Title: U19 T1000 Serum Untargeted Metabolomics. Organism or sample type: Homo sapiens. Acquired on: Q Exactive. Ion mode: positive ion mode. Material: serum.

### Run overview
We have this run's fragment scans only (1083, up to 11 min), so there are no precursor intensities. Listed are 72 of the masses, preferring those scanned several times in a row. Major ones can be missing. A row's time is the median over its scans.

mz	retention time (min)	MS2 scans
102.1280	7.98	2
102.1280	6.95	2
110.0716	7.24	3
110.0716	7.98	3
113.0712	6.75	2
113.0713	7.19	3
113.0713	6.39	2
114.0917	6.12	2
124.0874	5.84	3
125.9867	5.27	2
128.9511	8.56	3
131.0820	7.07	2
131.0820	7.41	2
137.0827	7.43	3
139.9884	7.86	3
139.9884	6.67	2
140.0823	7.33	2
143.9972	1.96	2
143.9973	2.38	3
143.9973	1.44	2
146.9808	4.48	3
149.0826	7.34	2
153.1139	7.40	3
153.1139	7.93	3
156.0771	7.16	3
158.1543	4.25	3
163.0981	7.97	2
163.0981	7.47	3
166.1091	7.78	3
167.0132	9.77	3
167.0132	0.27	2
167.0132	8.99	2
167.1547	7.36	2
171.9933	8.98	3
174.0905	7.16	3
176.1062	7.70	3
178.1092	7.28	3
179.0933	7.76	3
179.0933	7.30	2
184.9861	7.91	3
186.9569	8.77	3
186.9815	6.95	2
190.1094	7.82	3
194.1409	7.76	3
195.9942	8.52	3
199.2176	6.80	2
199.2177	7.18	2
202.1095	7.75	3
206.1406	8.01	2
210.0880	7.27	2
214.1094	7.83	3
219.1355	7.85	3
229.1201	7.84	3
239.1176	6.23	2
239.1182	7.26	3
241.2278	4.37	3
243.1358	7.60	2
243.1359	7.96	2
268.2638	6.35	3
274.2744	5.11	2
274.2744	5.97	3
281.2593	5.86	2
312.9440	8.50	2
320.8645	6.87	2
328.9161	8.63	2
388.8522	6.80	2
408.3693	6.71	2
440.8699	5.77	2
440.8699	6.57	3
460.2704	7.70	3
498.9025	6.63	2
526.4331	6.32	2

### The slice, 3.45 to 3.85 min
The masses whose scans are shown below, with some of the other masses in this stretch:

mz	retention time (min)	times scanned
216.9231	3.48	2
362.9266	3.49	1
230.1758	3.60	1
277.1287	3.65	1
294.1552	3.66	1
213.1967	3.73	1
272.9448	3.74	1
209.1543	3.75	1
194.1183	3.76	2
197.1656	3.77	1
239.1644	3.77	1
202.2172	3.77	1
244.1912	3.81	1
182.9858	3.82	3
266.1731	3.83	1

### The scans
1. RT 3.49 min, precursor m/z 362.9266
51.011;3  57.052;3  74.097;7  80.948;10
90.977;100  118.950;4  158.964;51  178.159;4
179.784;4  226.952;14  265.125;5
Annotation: Likely salt cluster ion. Confidence 0.94.

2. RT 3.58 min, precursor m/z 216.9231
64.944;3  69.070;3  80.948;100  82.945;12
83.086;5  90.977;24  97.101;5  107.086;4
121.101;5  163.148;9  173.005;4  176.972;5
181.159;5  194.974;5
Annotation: Probably not a sample metabolite as such: salt cluster ion, C2O2ClF3Na3+. Confidence 0.97.

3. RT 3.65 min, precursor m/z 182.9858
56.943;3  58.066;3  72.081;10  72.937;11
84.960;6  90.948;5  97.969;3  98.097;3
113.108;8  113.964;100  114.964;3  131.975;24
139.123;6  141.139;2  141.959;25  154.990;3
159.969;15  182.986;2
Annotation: Likely inorganic or metal-containing ion. Confidence 0.80.

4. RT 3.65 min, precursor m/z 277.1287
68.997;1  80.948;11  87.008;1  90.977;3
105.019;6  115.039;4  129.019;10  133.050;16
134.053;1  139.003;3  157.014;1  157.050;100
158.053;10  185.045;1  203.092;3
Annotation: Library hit: Triethyl citrate; C12H20O7; [M+H]+; CCOC(=O)CC(O)(CC(=O)OCC)C(=O)OCC.
Peak formulas, by exact mass:
68.997: C3HO2+
105.019: C3H5O4+
115.039: C5H7O3+
129.019: C5H5O4+
133.050: C5H9O4+
157.050: C7H9O4+
203.092: C9H15O5+

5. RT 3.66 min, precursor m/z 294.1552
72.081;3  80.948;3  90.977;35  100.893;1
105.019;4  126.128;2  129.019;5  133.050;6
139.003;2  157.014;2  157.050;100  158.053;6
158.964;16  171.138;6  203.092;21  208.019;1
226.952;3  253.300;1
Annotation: Appears at about the same time as scan 4, and together they fit one molecule, C12H20O7, as [M+H]+ there and [M+NH4]+ here. [M+NH4]+ of C12H20O7, probably Triethyl citrate, CCOC(=O)CC(O)(CC(=O)OCC)C(=O)OCC. Confidence 0.89. Class: Carboxylic acids and derivatives.
Structure candidates for C12H20O7 [M+NH4]+, most likely first:
Triethyl citrate, CCOC(=O)CC(O)(CC(=O)OCC)C(=O)OCC (0.89)
something else (0.11)
Peak formulas, by exact mass:
105.019: C3H5O4+
129.019: C5H5O4+
133.050: C5H9O4+
157.050: C7H9O4+
171.138: C10H19O2+
203.092: C9H15O5+

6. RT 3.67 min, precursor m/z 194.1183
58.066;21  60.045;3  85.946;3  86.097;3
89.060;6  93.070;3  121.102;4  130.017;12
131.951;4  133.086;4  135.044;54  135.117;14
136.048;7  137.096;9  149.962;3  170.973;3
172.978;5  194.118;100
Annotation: Ion formula probably C11H16NO2+. Confidence 0.62.
Structure candidates, most likely first:
(3-carboxyphenyl)methyl-trimethylazanium, C[N+](C)(C)Cc1cccc(C(=O)O)c1 as [M]+ (0.34)
(4-carboxyphenyl)methyl-trimethylazanium, C[N+](C)(C)Cc1ccc(C(=O)O)cc1 as [M]+ (0.12)
1,3-Benzodioxolylbutanamine, CCC(N)Cc1ccc2c(c1)OCO2 as [M+H]+ (0.05)
something else (0.49)
Peak formulas, by exact mass:
58.066: C3H8N+
60.045: C2H6NO+
86.097: C5H12N+
93.070: C7H9+
121.102: C9H13+
135.044: C8H7O2+
135.117: C10H15+
137.096: C9H13O+
194.118: C11H16NO2+ precursor

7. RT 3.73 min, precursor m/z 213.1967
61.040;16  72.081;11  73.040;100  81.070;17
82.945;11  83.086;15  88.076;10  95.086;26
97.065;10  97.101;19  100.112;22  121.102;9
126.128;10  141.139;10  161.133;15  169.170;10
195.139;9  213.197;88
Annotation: Likely formula C12H24N2O ([M+H]+, ion C12H25N2O+). Confidence 0.85.
Peak formulas, by exact mass:
72.081: C4H10N+
73.040: C2H5N2O+
81.070: C6H9+
83.086: C6H11+
88.076: C4H10NO+
95.086: C7H11+
97.065: C6H9O+
97.101: C7H13+
100.112: C6H14N+
121.102: C9H13+
126.128: C8H16N+
141.139: C8H17N2+
169.170: C10H21N2+
213.197: C12H25N2O+ precursor

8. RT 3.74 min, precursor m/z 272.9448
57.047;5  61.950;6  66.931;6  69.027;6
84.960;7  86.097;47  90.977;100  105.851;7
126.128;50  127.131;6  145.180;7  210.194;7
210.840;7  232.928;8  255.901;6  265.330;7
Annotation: Likely inorganic or metal-containing ion. A better scan would help confirm this. Confidence 0.78.

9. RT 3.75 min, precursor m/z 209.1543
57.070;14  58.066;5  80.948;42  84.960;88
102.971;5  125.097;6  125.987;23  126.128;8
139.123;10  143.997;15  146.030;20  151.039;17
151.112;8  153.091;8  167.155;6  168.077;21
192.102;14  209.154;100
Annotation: Ion formula probably C13H21O2+. A better scan would help confirm this. Some main peaks are unassigned, so the spectrum may be mixed.

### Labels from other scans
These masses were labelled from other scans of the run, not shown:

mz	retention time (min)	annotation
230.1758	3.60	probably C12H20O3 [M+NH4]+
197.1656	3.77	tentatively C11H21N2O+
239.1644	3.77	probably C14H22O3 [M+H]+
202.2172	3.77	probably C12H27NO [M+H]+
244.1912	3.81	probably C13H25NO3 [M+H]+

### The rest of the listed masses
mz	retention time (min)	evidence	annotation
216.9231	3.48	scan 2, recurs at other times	probably a salt cluster ion (perhaps background, or a peak's tail)
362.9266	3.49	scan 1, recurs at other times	probably a salt cluster ion (perhaps background, or a peak's tail)
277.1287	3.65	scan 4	putatively Triethyl citrate, C12H20O7 [M+H]+, usually a lab contaminant
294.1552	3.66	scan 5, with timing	probably [M+NH4]+ of the molecule that gives 277.1287 (putatively Triethyl citrate), usually a lab contaminant
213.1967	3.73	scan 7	probably C12H24N2O [M+H]+
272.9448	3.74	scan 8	probably an inorganic or metal-containing ion
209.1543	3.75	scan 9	tentatively C13H21O2+ (the spectrum may be mixed)
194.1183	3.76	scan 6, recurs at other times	tentatively C11H16NO2+ (perhaps background, or a peak's tail)
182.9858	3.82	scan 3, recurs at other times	probably an inorganic or metal-containing ion (perhaps background, or a peak's tail)
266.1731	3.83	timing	probably [M+Na]+ of the molecule that gives 244.1912 (C13H25NO3)

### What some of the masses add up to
- At 3.65 min, 2 masses probably come from one molecule, putatively Triethyl citrate (C12H20O7), usually a lab contaminant: 277.1287 [M+H]+ and 294.1552 [M+NH4]+.
- At 3.81 min, 2 masses probably come from one molecule, C13H25NO3: 244.1912 [M+H]+ and 266.1731 [M+Na]+.